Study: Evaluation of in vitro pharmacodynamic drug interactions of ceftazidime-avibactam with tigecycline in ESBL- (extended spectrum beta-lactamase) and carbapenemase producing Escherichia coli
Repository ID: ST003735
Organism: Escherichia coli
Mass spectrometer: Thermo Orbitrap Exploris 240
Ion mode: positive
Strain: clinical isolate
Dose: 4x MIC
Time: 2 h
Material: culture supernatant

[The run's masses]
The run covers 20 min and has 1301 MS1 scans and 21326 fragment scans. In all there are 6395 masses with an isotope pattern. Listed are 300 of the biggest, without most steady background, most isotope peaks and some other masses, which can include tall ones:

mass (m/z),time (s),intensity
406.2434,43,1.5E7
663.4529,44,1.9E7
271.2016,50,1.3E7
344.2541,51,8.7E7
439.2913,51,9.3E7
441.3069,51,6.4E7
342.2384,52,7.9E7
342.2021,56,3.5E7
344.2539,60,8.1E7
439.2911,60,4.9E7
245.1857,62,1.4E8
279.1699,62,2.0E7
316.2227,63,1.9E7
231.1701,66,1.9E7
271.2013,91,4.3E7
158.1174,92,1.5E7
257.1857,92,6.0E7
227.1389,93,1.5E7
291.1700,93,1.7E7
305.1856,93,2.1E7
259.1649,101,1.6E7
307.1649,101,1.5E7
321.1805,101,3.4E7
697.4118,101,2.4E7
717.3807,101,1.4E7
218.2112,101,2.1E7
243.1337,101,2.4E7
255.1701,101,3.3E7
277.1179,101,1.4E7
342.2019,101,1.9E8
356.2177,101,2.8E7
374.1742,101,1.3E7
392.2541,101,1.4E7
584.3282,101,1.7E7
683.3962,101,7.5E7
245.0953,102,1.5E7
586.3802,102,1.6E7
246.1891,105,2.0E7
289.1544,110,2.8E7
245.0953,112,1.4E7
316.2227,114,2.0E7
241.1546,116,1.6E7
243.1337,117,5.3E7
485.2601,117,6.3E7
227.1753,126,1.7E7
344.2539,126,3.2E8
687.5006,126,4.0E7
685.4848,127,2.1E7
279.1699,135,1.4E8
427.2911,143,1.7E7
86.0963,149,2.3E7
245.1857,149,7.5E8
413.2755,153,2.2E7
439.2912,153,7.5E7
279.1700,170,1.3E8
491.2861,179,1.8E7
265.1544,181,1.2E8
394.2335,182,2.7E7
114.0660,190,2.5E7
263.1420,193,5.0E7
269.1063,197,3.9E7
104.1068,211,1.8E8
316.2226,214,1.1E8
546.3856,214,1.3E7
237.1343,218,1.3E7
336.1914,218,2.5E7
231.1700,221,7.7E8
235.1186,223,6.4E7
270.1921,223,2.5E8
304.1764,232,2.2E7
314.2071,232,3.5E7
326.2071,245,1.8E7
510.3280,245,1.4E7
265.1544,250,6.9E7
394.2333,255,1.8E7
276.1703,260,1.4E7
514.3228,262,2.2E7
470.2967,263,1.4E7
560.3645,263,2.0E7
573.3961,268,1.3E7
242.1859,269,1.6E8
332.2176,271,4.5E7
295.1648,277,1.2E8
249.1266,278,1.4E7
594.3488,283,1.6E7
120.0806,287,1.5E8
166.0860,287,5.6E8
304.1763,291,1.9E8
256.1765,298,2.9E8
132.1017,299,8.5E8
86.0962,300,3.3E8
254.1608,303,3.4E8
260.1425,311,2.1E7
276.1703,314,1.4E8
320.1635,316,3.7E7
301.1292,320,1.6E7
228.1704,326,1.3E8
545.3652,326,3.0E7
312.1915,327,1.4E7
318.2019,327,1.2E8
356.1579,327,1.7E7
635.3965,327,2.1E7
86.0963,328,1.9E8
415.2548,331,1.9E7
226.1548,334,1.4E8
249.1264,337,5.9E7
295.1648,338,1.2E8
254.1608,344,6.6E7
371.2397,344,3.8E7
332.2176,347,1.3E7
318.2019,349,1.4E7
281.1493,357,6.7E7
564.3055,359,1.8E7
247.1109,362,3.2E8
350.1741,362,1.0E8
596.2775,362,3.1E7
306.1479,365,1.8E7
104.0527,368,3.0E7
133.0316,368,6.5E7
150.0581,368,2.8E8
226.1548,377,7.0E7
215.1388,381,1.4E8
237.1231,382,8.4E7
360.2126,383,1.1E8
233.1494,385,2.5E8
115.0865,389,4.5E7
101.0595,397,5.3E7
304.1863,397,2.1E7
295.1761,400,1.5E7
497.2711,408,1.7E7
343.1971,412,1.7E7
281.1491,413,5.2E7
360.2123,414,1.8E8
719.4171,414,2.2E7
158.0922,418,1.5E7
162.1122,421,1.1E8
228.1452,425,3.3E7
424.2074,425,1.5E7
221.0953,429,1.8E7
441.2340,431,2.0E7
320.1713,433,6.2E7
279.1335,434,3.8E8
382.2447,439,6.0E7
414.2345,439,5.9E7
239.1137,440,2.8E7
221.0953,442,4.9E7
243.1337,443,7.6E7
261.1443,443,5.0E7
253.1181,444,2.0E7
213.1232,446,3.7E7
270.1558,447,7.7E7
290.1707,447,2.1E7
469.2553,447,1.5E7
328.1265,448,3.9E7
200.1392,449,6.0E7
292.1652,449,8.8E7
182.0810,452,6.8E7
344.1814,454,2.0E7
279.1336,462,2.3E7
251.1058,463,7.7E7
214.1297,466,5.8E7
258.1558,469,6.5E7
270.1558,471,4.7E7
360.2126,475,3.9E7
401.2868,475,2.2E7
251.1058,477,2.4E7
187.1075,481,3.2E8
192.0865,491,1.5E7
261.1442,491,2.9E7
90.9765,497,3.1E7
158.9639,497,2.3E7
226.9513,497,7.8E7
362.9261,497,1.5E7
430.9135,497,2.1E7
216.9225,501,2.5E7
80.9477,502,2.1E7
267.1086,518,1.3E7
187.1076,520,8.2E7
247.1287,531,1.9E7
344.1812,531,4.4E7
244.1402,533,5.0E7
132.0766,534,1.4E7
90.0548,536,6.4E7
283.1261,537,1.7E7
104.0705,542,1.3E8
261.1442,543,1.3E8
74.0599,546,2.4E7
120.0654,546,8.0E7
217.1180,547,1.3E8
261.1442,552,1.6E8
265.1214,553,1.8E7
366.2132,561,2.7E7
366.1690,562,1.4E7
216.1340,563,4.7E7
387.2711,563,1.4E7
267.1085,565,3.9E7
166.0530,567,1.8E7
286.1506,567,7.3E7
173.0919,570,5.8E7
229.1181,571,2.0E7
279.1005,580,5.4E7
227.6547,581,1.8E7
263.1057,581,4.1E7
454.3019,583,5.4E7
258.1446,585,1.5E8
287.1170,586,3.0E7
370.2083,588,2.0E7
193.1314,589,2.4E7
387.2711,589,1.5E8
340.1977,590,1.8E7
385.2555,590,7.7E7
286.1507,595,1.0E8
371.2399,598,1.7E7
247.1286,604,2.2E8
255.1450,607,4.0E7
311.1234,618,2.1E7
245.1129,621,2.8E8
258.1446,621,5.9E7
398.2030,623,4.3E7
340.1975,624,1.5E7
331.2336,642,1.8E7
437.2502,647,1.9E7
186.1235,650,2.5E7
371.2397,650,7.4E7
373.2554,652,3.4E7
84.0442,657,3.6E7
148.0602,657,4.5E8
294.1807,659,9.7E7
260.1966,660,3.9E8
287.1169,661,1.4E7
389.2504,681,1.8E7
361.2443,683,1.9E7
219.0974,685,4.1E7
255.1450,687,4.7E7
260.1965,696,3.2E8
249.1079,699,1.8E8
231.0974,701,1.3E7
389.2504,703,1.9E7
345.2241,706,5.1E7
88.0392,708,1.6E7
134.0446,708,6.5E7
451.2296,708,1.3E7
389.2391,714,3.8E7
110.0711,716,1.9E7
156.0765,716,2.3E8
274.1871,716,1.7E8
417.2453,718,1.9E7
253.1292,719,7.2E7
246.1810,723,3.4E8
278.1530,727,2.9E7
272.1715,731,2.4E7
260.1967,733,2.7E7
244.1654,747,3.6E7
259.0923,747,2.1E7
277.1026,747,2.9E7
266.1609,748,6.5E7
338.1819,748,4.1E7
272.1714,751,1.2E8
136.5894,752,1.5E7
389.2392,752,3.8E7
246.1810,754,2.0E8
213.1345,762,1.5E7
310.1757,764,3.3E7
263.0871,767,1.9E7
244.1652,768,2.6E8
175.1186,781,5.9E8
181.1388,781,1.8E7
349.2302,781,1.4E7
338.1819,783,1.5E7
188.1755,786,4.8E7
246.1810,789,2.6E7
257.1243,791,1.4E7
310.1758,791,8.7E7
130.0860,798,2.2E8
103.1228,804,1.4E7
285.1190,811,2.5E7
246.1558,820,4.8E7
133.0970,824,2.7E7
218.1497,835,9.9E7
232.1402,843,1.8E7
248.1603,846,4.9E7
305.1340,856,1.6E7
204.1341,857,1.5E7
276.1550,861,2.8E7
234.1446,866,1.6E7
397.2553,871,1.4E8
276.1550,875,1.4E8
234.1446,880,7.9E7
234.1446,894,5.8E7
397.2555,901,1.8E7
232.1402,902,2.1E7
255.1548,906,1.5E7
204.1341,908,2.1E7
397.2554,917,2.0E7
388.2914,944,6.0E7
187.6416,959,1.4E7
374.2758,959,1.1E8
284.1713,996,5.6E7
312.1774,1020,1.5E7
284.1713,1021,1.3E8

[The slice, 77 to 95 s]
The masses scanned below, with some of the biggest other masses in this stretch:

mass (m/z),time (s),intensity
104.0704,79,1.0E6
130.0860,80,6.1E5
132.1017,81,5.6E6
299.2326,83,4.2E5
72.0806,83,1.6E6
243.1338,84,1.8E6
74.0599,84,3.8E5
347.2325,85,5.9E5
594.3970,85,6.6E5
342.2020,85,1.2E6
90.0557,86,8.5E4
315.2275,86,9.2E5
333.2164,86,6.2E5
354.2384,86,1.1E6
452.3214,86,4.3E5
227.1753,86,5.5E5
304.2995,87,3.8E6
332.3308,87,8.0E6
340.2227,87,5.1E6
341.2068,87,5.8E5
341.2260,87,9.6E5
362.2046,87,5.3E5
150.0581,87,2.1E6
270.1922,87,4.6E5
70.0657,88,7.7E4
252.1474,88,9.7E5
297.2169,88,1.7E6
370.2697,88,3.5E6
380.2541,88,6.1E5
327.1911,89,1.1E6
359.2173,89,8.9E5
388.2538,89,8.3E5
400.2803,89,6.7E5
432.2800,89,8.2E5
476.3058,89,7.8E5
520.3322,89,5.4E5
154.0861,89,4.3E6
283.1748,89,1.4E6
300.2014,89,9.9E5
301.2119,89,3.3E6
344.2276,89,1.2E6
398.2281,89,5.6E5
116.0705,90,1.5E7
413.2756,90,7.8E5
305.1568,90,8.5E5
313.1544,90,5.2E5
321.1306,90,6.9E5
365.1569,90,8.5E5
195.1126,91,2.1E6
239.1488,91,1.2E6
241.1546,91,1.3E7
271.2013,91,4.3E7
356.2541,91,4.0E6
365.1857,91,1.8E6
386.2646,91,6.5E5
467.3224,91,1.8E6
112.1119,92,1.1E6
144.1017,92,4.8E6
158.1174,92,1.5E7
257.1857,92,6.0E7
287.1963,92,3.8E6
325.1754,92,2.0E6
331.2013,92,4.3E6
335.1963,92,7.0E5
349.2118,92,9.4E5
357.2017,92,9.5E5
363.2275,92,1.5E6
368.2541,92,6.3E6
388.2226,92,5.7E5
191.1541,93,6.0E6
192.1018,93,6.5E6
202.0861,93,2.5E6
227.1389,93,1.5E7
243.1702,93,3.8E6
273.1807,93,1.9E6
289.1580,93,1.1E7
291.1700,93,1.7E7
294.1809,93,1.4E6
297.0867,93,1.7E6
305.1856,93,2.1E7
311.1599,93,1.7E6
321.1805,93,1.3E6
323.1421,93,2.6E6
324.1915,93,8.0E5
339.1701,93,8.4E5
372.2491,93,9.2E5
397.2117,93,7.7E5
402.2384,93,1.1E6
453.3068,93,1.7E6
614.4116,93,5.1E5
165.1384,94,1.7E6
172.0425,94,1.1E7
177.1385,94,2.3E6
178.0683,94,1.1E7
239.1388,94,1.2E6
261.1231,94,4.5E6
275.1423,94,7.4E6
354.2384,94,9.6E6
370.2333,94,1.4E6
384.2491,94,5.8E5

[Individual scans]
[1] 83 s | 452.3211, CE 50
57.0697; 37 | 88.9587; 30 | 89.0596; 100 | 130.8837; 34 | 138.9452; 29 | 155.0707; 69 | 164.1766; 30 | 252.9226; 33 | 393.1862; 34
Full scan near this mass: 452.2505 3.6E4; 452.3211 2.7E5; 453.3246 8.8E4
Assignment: [M+NH4]+ of C22H42O8; a weak lead is Bis[2-(2-butoxyethoxy)ethyl] hexandioate, CCCCOCCOCCOC(=O)CCCCC(=O)OCCOCCOCCCC or something close to it.
Ranked candidates for C22H42O8 [M+NH4]+: 29% Bis[2-(2-butoxyethoxy)ethyl] hexandioate, CCCCOCCOCCOC(=O)CCCCC(=O)OCCOCCOCCCC; 3% CCCCCCCCCCCC(=O)OCC(O)C1OCC(OCCO)C1OCCO; 68% other
Peaks: 155.0707 = C8H11O3+; 89.0596 = C4H9O2+; 57.0697 = C4H9+

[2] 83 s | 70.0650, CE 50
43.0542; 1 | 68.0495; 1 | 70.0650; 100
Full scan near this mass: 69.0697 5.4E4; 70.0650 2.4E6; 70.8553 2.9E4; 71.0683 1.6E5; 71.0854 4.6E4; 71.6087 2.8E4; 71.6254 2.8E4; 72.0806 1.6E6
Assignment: Composition C4H8N+; not identified further. Possibly formed in the source.
Peaks: 70.0650 = C4H8N+ (precursor); 43.0542 = C3H7+ (HCN lost)

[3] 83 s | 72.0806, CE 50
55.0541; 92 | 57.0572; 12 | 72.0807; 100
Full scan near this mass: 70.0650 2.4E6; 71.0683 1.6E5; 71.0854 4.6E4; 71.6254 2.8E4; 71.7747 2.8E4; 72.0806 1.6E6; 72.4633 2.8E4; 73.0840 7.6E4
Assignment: Composition C4H10N+; not identified further.
Peaks: 72.0807 = C4H10N+ (precursor); 55.0541 = C4H7+ (NH3 lost)

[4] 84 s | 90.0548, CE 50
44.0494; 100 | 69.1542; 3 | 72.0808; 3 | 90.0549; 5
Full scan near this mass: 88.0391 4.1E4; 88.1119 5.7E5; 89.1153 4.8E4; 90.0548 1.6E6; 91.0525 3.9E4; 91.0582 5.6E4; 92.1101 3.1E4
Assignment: [M+H]+ of C3H7NO2; best candidate, uncertain: Alanine, CC(N)C(=O)O. Class: Carboxylic acids and derivatives.
Ranked candidates for C3H7NO2 [M+H]+: 51% Alanine, CC(N)C(=O)O; 13% Sarcosine, CNCC(=O)O; 36% other
Peaks: 90.0549 = C3H8NO2+ (precursor); 44.0494 = C2H6N+ (CH2O2 lost)

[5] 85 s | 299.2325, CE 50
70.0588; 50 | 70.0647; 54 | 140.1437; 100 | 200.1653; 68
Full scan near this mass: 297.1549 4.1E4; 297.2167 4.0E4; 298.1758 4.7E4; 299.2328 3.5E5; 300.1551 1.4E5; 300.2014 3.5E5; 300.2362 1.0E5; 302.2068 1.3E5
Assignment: Ion formula probably C16H31N2O3+.
Peaks: 200.1653 = C11H22NO2+ (C5H9NO lost); 140.1437 = C9H18N+ (C7H13NO3 lost); 70.0647 = C4H8N+

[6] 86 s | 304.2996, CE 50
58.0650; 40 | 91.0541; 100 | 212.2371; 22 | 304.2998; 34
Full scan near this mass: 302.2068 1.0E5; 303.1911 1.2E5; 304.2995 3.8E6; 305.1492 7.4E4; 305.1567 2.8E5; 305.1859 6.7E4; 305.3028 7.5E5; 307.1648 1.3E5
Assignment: [M]+ of C21H38N: Benzododecinium, CCCCCCCCCCCC[N+](C)(C)Cc1ccccc1, or an isomer much like it.
Peaks: 304.2998 = C21H38N+ (precursor); 212.2371 = C14H30N+ (C7H8 lost); 91.0541 = C7H7+; 58.0650 = C3H8N+

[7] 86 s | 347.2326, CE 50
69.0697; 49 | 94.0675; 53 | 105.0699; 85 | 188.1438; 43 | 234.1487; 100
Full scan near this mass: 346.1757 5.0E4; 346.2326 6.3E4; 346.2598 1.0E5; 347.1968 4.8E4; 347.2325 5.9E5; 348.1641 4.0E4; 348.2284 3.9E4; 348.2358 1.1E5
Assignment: Ion formula probably C20H31N2O3+.
Ranked candidates for C20H30N2O3 [M+H]+: 16% CN(CCc1ccccc1)CC1OCC(NC(=O)C2CCCC2)C1O; 84% other
Peaks: 234.1487 = C14H20NO2+ (C6H11NO lost); 188.1438 = C13H18N+ (C7H13NO3 lost); 105.0699 = C8H9+; 69.0697 = C5H9+

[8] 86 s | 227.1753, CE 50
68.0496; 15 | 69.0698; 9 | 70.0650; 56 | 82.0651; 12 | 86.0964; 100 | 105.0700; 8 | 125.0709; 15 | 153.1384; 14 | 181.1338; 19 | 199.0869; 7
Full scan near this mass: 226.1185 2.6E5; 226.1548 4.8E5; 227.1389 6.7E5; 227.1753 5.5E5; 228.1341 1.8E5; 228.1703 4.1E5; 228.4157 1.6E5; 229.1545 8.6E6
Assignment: Composition C12H23N2O2+; not identified further.
Peaks: 181.1338 = C10H17N2O+ (C2H6O lost); 153.1384 = C9H17N2+ (C3H6O2 lost); 125.0709 = C6H9N2O+ (C6H14O lost); 105.0700 = C8H9+; 86.0964 = C5H12N+ (C7H11NO2 lost); 82.0651 = C5H8N+ (C7H15NO2 lost); 70.0650 = C4H8N+ (C8H15NO2 lost); 69.0698 = C5H9+ (C7H14N2O2 lost); 68.0496 = C4H6N+ (C8H17NO2 lost)

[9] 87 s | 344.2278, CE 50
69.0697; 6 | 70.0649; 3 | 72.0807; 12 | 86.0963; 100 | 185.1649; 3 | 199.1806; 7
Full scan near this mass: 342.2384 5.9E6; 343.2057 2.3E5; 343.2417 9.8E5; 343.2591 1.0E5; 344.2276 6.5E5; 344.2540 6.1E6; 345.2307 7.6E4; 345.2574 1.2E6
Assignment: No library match. No formula scored well. Fragments with one fitting formula: 86.0963 C5H12N+, 72.0807 C4H10N+, 69.0697 C5H9+. The spectrum may be mixed.

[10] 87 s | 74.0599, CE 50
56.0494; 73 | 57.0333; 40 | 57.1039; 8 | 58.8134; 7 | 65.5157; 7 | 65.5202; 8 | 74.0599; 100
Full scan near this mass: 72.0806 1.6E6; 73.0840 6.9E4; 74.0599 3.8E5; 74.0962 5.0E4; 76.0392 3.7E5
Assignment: C3H8NO+; most likely C3H7NO as [M+H]+. No structure assigned.
Ranked candidates for C3H7NO [M+H]+: 39% Aminoacetone, CC(=O)CN; 9% Propanamide, CCC(N)=O; 3% 2-aminoprop-2-en-1-ol, C=C(N)CO; 49% other
Peaks: 74.0599 = C3H8NO+ (precursor); 57.0333 = C3H5O+ (NH3 lost); 56.0494 = C3H6N+ (H2O lost)

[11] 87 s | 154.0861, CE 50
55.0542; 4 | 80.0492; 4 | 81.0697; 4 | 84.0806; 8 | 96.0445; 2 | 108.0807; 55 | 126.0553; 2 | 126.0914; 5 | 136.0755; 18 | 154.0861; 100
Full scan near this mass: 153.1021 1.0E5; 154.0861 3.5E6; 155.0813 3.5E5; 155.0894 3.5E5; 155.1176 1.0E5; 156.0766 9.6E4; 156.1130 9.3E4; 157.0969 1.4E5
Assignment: Composition C8H12NO2+; not identified further.
Ranked candidates for C8H11NO2 [M+H]+: 12% 3-pyrrolidin-1-yl-2H-furan-5-one, O=C1C=C(N2CCCC2)CO1; 88% other
Peaks: 154.0861 = C8H12NO2+ (precursor); 136.0755 = C8H10NO+ (H2O lost); 126.0914 = C7H12NO+ (CO lost); 126.0553 = C6H8NO2+ (C2H4 lost); 108.0807 = C7H10N+ (CH2O2 lost); 84.0806 = C5H10N+ (C3H2O2 lost); 81.0697 = C6H9+ (C2H3NO2 lost); 80.0492 = C5H6N+ (C3H6O2 lost); 55.0542 = C4H7+ (C4H5NO2 lost)

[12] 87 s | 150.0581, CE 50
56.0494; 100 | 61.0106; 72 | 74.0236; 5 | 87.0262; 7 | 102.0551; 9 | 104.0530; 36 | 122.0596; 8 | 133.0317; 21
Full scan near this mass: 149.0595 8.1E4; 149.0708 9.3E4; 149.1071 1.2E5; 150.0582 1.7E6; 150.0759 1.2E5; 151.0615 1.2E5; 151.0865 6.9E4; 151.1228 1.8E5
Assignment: Methionine, C5H11NO2S, [M+H]+, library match (level 2). SMILES CSCCC(N)C(=O)O.
Peaks: 133.0317 = C5H9O2S+ (NH3 lost); 104.0530 = C4H10NS+ (CH2O2 lost); 102.0551 = C4H8NO2+ (CH4S lost); 87.0262 = C4H7S+ (CH5NO2 lost); 74.0236 = C2H4NO2+ (C3H8S lost); 61.0106 = C2H5S+ (C3H7NO2 lost); 56.0494 = C3H6N+ (C2H6O2S lost)

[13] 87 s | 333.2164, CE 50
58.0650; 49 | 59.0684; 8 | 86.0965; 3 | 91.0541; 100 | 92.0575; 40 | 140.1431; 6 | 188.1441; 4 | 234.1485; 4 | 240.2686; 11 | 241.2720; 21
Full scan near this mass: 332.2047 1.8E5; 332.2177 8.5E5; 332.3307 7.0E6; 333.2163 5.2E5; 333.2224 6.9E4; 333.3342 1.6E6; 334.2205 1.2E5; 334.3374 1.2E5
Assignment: Ion formula probably C19H29N2O3+. The spectrum may be mixed.
Peaks: 234.1485 = C14H20NO2+ (C5H9NO lost); 188.1441 = C13H18N+ (C6H11NO3 lost); 140.1431 = C9H18N+ (C10H11NO3 lost); 91.0541 = C7H7+; 58.0650 = C3H8N+

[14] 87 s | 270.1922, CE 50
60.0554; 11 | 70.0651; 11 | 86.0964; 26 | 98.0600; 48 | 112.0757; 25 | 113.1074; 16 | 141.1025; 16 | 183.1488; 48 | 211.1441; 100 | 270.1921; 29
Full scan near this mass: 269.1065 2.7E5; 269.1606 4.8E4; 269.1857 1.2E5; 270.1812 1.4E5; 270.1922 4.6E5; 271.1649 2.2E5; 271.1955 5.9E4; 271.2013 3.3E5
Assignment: C12H24N5O2+; most likely C12H23N5O2 as [M+H]+. No structure assigned. Class: Carboxylic acids and derivatives.
Ranked candidates for C12H23N5O2 [M+H]+: 44% cyclo(L-Leu-Arg), CC(C)CC1NC(=O)C(CCCNC(=N)N)NC1=O; 7% CCC(C)C1NC(=O)C(CCCNC(=N)N)NC1=O (in silico); 49% other
Peaks: 270.1921 = C12H24N5O2+ (precursor); 211.1441 = C11H19N2O2+ (CH5N3 lost); 183.1488 = C10H19N2O+ (C2H5N3O lost); 141.1025 = C7H13N2O+ (C5H11N3O lost); 113.1074 = C6H13N2+ (C6H11N3O2 lost); 112.0757 = C6H10NO+ (C6H14N4O lost); 98.0600 = C5H8NO+ (C7H16N4O lost); 86.0964 = C5H12N+ (C7H12N4O2 lost); 70.0651 = C4H8N+

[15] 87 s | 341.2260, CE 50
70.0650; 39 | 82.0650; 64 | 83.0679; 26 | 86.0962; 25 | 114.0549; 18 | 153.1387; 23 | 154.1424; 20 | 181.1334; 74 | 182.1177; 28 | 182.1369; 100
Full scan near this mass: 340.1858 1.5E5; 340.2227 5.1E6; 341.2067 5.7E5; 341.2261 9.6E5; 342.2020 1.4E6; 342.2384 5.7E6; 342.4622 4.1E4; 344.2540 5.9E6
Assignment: C17H30N3O4+; most likely C17H29N3O4 as [M+H]+. No structure assigned. What was isolated is the M+1 isotope of that ion.

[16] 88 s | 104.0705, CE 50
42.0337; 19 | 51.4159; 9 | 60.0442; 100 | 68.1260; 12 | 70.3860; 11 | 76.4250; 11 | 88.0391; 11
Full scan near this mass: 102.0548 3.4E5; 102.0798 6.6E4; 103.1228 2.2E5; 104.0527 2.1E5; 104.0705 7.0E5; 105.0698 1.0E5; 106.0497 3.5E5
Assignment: Composition C4H10NO2+; not identified further.
Peaks: 88.0391 = C3H6NO2+ (CH4 lost); 60.0442 = C2H6NO+ (C2H4O lost); 42.0337 = C2H4N+ (C2H6O2 lost)

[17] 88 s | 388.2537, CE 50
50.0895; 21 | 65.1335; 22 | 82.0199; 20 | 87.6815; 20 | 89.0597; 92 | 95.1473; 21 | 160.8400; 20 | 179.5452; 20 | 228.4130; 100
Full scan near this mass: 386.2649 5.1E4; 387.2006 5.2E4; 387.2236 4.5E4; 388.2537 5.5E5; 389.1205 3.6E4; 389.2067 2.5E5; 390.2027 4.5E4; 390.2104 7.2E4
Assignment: Ion formula probably C16H38NO9+. Some main peaks are unassigned, so the spectrum may be mixed.

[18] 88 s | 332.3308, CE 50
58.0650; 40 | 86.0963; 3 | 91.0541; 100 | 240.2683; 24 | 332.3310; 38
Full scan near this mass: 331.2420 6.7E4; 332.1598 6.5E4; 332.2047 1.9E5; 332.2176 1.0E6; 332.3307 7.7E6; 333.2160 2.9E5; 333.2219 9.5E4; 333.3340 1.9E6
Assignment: Composition C23H42N+; not identified further.
Peaks: 332.3310 = C23H42N+ (precursor); 240.2683 = C16H34N+ (C7H8 lost); 91.0541 = C7H7+; 58.0650 = C3H8N+

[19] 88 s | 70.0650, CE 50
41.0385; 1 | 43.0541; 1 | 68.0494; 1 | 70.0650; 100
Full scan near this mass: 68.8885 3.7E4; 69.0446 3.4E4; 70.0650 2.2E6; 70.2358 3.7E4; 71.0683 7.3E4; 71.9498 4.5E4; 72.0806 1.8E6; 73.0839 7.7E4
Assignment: Composition C4H8N+; not identified further.
Peaks: 70.0650 = C4H8N+ (precursor); 43.0541 = C3H7+ (HCN lost); 41.0385 = C3H5+ (CH3N lost)

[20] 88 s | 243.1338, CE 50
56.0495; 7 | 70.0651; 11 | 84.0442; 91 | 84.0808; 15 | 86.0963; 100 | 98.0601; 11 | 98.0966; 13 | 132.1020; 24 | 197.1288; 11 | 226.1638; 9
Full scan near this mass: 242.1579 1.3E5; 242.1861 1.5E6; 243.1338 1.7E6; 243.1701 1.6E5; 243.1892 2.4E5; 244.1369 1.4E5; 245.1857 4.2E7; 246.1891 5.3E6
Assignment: Composition C11H19N2O4+; not identified further.
Peaks: 197.1288 = C10H17N2O2+ (CH2O2 lost); 132.1020 = C6H14NO2+ (C5H5NO2 lost); 98.0966 = C6H12N+ (C5H7NO4 lost); 98.0601 = C5H8NO+ (C6H11NO3 lost); 86.0963 = C5H12N+ (C6H7NO4 lost); 84.0808 = C5H10N+ (C6H9NO4 lost); 84.0442 = C4H6NO+ (C7H13NO3 lost); 70.0651 = C4H8N+ (C7H11NO4 lost); 56.0495 = C3H6N+ (C8H13NO4 lost)

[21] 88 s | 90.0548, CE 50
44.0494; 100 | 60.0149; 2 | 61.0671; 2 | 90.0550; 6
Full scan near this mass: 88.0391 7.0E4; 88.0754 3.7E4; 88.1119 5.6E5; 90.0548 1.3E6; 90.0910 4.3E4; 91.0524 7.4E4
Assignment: C3H8NO2+; most likely C3H7NO2 as [M+H]+. No structure assigned.
Ranked candidates for C3H7NO2 [M+H]+: 34% Alanine, CC(N)C(=O)O; 66% other
Peaks: 90.0550 = C3H8NO2+ (precursor); 44.0494 = C2H6N+ (CH2O2 lost)

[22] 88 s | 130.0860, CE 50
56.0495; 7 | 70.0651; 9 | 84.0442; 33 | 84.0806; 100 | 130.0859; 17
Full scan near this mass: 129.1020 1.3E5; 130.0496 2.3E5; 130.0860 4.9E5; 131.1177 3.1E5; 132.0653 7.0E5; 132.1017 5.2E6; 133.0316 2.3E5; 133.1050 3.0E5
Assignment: C6H12NO2+; most likely C6H11NO2 as [M+H]+. No structure assigned.
Ranked candidates for C6H11NO2 [M+H]+: 35% Pipecolic acid, O=C(O)C1CCCCN1; 65% other
Peaks: 130.0859 = C6H12NO2+ (precursor); 84.0806 = C5H10N+ (CH2O2 lost); 84.0442 = C4H6NO+ (C2H6O lost); 70.0651 = C4H8N+ (C2H4O2 lost); 56.0495 = C3H6N+ (C3H6O2 lost)

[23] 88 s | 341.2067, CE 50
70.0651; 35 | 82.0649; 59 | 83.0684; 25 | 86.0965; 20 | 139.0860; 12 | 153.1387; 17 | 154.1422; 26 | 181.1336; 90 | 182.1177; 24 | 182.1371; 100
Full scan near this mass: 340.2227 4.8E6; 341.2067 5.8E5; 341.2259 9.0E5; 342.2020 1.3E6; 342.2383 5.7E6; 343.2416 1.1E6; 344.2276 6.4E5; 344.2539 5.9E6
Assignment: Ion formula probably C17H29N2O5+. This ion alone may not settle the call. The spectrum may be mixed.
Peaks: 182.1177 = C10H16NO2+ (C7H13NO3 lost); 181.1336 = C10H17N2O+ (C7H12O4 lost); 153.1387 = C9H17N2+ (C8H12O5 lost); 139.0860 = C7H11N2O+; 86.0965 = C5H12N+; 82.0649 = C5H8N+; 70.0651 = C4H8N+

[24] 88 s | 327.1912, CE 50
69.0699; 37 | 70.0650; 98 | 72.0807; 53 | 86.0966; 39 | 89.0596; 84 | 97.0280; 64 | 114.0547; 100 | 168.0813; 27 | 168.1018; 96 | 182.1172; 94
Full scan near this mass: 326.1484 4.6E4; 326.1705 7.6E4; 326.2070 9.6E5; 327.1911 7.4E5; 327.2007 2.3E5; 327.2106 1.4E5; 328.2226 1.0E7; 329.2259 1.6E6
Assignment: Ion formula probably C16H27N2O5+.
Peaks: 182.1172 = C10H16NO2+ (C6H11NO3 lost); 168.1018 = C9H14NO2+ (C7H13NO3 lost); 168.0813 = C12H10N+; 114.0547 = C5H8NO2+; 97.0280 = C5H5O2+; 89.0596 = C4H9O2+; 86.0966 = C5H12N+; 72.0807 = C4H10N+; 70.0650 = C4H8N+; 69.0699 = C5H9+

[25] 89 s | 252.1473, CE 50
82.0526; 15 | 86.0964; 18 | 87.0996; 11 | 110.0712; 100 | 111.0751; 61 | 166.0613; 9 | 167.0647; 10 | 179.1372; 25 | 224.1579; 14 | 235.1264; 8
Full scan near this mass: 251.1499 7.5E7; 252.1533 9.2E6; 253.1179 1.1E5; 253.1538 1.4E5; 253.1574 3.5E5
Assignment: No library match. No formula scored well. Fragments with one fitting formula: 110.0712 C5H8N3+, 86.0964 C5H12N+. The spectrum may be mixed.

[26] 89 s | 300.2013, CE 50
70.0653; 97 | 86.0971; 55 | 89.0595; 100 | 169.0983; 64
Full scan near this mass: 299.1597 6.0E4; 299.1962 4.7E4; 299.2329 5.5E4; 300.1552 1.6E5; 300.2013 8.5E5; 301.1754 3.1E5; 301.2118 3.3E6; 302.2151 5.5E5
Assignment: Composition C12H30NO7+; not identified further. This ion alone may not settle the call.
Peaks: 89.0595 = C4H9O2+

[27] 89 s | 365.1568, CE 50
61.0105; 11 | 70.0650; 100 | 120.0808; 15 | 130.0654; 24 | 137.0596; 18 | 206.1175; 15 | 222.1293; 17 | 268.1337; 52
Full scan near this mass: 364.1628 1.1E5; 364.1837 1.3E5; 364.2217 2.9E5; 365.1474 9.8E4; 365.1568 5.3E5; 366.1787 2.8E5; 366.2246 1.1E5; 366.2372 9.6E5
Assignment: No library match. No formula scored well. Fragments with one fitting formula: 137.0596 C8H9O2+, 130.0654 C9H8N+, 120.0808 C8H10N+, 70.0650 C4H8N+.

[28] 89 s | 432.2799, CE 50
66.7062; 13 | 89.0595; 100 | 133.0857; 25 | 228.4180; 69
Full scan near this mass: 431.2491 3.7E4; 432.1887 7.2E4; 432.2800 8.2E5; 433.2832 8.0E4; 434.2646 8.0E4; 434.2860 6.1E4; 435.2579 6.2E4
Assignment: Likely Nonaethylene glycol, OCCOCCOCCOCCOCCOCCOCCOCCOCCO (C18H38O10, [M+NH4]+).
Ranked candidates for C18H38O10 [M+NH4]+: 77% Nonaethylene glycol, OCCOCCOCCOCCOCCOCCOCCOCCOCCO; 23% other
Peaks: 133.0857 = C6H13O3+ from *CCOCCOCCO; 89.0595 = C4H9O2+ from *CCOCCO

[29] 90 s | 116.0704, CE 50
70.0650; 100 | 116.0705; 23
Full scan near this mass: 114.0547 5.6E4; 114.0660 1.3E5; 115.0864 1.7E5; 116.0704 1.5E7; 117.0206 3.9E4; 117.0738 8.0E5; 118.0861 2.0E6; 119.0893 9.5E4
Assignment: [M+H]+ of C5H9NO2: Proline, O=C(O)C1CCCN1. This scan alone may not settle the call.
Ranked candidates for C5H9NO2 [M+H]+: 90% Proline, O=C(O)C1CCCN1; 10% other
Peaks: 116.0705 = C5H10NO2+ (precursor); 70.0650 = C4H8N+ pyrrolinium (proline/pyrrolidine immonium)

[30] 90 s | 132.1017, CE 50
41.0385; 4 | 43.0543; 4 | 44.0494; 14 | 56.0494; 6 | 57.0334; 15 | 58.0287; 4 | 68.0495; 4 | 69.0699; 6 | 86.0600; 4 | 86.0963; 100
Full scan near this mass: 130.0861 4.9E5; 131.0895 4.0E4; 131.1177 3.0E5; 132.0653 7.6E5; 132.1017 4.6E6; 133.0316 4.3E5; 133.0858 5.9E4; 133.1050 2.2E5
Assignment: Level 3: C6H13NO2 | [M+H]+ | Leucine or isomer | CC(C)CC(N)C(=O)O The spectrum does not separate it from Norleucine (CCCCC(N)C(=O)O).
Peaks: 86.0963 = C5H12N+ (CH2O2 lost); 69.0699 = C5H9+ (CH5NO2 lost); 44.0494 = C2H6N+ (C4H8O2 lost); 43.0543 = C3H7+ (C3H7NO2 lost); 41.0385 = C3H5+ (C3H9NO2 lost)

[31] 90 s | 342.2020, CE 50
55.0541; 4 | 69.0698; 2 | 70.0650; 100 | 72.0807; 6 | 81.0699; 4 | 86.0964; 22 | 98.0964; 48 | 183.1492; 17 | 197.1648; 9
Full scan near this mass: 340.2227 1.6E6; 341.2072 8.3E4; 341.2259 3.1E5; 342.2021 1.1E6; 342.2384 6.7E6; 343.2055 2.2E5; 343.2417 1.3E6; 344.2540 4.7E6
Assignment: C16H28N3O5+; most likely C16H27N3O5 as [M+H]+. No structure assigned.
Peaks: 197.1648 = C11H21N2O+ (C5H7NO4 lost); 183.1492 = C10H19N2O+ (C6H9NO4 lost); 98.0964 = C6H12N+; 86.0964 = C5H12N+; 81.0699 = C6H9+; 72.0807 = C4H10N+; 70.0650 = C4H8N+; 55.0541 = C4H7+

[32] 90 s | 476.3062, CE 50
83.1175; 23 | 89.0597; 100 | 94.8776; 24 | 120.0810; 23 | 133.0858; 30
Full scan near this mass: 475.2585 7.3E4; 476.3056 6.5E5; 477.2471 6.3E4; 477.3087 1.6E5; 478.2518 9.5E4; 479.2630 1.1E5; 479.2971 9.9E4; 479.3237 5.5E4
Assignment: Composition C20H46NO11+; not identified further.
Peaks: 133.0858 = C6H13O3+; 89.0597 = C4H9O2+

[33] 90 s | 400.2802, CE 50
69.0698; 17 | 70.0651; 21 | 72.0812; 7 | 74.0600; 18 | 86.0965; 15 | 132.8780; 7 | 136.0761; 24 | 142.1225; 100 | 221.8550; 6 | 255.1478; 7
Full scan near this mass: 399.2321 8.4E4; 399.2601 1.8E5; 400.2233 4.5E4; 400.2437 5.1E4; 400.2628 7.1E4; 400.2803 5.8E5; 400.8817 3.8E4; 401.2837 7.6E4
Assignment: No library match. Ranked ion formulas (unconfirmed): C20H38N3O5+, score 0.63. The first would be C20H37N3O5 as [M+H]+. If C20H38N3O5+: fragments: 142.1225 C8H16NO+, 136.0761 C8H10NO+, 86.0965 C5H12N+, 74.0600 C3H8NO+, 72.0812 C4H10N+, 70.0651 C4H8N+, 69.0698 C5H9+.

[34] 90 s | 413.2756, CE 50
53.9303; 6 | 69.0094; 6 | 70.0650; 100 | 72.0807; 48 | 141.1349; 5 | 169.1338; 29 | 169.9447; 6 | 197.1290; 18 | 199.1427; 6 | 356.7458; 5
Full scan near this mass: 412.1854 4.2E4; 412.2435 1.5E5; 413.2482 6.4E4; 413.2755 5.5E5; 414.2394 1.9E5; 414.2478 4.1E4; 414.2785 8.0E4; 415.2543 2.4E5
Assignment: C20H37N4O5+; most likely C20H36N4O5 as [M+H]+. No structure assigned. Class: Polypeptides.
Ranked candidates for C20H36N4O5 [M+H]+: 20% CC(C)C(NC(=O)C(NC(=O)C(NC(=O)C1CCCN1)C(C)C)C(C)C)C(=O)O (in silico); 80% other
Peaks: 197.1290 = C10H17N2O2+; 169.1338 = C9H17N2O+; 72.0807 = C4H10N+; 70.0650 = C4H8N+

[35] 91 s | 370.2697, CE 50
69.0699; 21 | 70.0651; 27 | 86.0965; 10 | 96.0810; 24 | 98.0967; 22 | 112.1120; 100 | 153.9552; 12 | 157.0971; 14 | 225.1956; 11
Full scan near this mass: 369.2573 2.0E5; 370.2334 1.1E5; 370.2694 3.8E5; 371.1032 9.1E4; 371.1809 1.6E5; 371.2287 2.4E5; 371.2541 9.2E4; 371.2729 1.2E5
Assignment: C19H36N3O4+; most likely C19H35N3O4 as [M+H]+. No structure assigned.
Peaks: 225.1956 = C13H25N2O+ (C6H11NO3 lost); 157.0971 = C7H13N2O2+; 112.1120 = C7H14N+; 98.0967 = C6H12N+; 96.0810 = C6H10N+; 86.0965 = C5H12N+; 70.0651 = C4H8N+; 69.0699 = C5H9+

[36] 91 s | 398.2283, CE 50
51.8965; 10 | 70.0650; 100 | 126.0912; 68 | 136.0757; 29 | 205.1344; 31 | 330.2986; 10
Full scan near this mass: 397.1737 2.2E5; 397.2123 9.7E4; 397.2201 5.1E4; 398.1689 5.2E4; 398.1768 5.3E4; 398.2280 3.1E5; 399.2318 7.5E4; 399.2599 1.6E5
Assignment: Ion formula probably C19H32N3O6+.
Ranked candidates for C19H31N3O6 [M+H]+: 10% CCCNC(=O)C1OC1C(=O)NC(C(=O)N1CCCC1C(=O)OC)C(C)CC; 90% other
Peaks: 136.0757 = C8H10NO+; 126.0912 = C7H12NO+; 70.0650 = C4H8N+

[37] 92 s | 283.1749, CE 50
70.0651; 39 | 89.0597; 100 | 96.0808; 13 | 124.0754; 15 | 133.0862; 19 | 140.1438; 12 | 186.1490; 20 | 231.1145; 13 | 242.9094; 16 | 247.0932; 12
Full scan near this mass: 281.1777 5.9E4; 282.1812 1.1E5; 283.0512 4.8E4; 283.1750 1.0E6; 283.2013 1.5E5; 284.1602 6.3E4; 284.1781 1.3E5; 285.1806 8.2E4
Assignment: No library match. No formula scored well. Fragments with one fitting formula: 133.0862 C6H13O3+, 124.0754 C7H10NO+, 96.0808 C6H10N+, 89.0597 C4H9O2+, 70.0651 C4H8N+.

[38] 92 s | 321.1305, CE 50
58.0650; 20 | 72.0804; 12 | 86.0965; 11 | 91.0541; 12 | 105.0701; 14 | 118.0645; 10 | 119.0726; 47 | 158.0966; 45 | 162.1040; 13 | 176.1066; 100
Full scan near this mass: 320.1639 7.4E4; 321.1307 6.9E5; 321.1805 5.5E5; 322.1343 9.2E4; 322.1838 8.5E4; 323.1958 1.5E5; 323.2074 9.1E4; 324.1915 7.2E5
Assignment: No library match. No formula scored well. Fragments with one fitting formula: 158.0966 C11H12N+, 105.0701 C8H9+, 91.0541 C7H7+, 86.0965 C5H12N+, 72.0804 C4H10N+, 58.0650 C3H8N+.

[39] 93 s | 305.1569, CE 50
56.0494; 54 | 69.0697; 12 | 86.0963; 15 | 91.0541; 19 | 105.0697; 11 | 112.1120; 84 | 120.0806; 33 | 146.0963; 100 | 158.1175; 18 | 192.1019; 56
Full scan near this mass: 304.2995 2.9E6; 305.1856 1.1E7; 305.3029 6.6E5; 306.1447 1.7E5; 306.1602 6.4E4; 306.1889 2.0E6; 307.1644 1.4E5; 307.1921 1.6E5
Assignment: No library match. No formula scored well. Fragments with one fitting formula: 158.1175 C8H16NO2+, 146.0963 C10H12N+, 120.0806 C8H10N+, 112.1120 C7H14N+, 105.0697 C8H9+, 91.0541 C7H7+, 86.0963 C5H12N+, 69.0697 C5H9+, 56.0494 C3H6N+. The spectrum may be mixed.

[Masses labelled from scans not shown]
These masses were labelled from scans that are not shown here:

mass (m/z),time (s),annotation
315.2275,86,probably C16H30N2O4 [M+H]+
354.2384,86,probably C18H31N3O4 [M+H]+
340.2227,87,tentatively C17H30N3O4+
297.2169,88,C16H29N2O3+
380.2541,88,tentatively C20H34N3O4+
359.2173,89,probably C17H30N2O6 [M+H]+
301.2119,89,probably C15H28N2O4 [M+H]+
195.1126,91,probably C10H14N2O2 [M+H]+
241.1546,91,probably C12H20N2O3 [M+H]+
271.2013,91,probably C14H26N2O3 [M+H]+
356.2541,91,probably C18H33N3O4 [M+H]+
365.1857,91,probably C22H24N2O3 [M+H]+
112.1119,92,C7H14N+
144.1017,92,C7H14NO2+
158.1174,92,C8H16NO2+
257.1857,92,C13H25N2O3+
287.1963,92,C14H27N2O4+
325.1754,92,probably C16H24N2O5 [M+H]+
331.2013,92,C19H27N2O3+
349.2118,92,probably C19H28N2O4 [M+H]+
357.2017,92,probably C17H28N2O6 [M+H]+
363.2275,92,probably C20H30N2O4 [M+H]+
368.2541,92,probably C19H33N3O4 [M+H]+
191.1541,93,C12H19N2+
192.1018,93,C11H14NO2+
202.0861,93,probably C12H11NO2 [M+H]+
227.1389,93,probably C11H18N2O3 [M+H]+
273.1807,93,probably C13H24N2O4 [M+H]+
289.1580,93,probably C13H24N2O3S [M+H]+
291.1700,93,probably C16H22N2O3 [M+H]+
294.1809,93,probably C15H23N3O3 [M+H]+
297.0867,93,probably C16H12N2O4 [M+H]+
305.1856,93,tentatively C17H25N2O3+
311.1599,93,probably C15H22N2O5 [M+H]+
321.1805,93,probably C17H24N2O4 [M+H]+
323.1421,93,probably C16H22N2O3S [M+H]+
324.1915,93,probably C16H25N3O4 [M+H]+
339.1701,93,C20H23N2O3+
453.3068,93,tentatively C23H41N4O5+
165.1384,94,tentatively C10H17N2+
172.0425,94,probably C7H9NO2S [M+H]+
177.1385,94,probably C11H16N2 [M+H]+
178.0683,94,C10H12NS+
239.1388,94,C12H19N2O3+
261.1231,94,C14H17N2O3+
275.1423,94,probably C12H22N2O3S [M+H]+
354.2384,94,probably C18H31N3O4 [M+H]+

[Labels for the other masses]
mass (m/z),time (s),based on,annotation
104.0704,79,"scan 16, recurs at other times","C4H10NO2+ (perhaps background, or a peak's tail)"
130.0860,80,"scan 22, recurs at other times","probably C6H11NO2 [M+H]+ (perhaps background, or a peak's tail)"
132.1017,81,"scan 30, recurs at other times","tentatively Leucine or an isomer, C6H13NO2 [M+H]+ (perhaps background, or a peak's tail)"
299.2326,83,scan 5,tentatively C16H31N2O3+
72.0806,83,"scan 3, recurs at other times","C4H10N+ (perhaps background, or a peak's tail)"
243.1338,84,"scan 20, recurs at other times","C11H19N2O4+ (perhaps background, or a peak's tail)"
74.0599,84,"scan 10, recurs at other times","probably C3H7NO [M+H]+ (perhaps background, or a peak's tail)"
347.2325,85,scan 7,tentatively C20H31N2O3+
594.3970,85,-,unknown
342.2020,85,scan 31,probably C16H27N3O5 [M+H]+
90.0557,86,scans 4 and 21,"tentatively Alanine, C3H7NO2 [M+H]+"
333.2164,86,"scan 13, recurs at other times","tentatively C19H29N2O3+ (the spectrum may be mixed) (perhaps background, or a peak's tail)"
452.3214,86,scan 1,"tentatively Bis[2-(2-butoxyethoxy)ethyl] hexandioate or an isomer, C22H42O8 [M+NH4]+, usually a lab contaminant"
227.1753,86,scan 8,C12H23N2O2+
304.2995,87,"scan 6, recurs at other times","Benzododecinium or an isomer, C21H38N [M]+, usually a lab contaminant (perhaps background, or a peak's tail)"
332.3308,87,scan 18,C23H42N+
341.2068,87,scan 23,tentatively C17H29N2O5+ (the spectrum may be mixed)
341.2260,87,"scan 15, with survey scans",probably an isotope peak of 340.2227
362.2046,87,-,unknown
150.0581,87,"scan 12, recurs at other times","putatively Methionine, C5H11NO2S [M+H]+ (perhaps background, or a peak's tail)"
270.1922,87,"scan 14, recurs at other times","probably C12H23N5O2 [M+H]+ (perhaps background, or a peak's tail)"
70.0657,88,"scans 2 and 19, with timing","C4H8N+, probably an in-source fragment of the molecule that gives 398.2281 (tentatively C19H32N3O6+)"
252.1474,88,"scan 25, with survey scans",probably an isotope peak of 251.1499
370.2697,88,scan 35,probably C19H35N3O4 [M+H]+
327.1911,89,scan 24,tentatively C16H27N2O5+
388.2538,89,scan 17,tentatively C16H38NO9+ (the spectrum may be mixed)
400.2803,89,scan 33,unknown
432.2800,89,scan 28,"likely Nonaethylene glycol, C18H38O10 [M+NH4]+, usually a lab contaminant"
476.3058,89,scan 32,C20H46NO11+
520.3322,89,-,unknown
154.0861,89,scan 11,C8H12NO2+
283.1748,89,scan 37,unknown
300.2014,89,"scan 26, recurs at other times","probably C12H30NO7+ (perhaps background, or a peak's tail)"
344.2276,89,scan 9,unknown
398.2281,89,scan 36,tentatively C19H32N3O6+
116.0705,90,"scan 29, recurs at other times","likely Proline, C5H9NO2 [M+H]+ (perhaps background, or a peak's tail)"
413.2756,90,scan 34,probably C20H36N4O5 [M+H]+
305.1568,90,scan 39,unknown
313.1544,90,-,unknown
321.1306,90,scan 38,unknown
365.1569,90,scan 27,unknown
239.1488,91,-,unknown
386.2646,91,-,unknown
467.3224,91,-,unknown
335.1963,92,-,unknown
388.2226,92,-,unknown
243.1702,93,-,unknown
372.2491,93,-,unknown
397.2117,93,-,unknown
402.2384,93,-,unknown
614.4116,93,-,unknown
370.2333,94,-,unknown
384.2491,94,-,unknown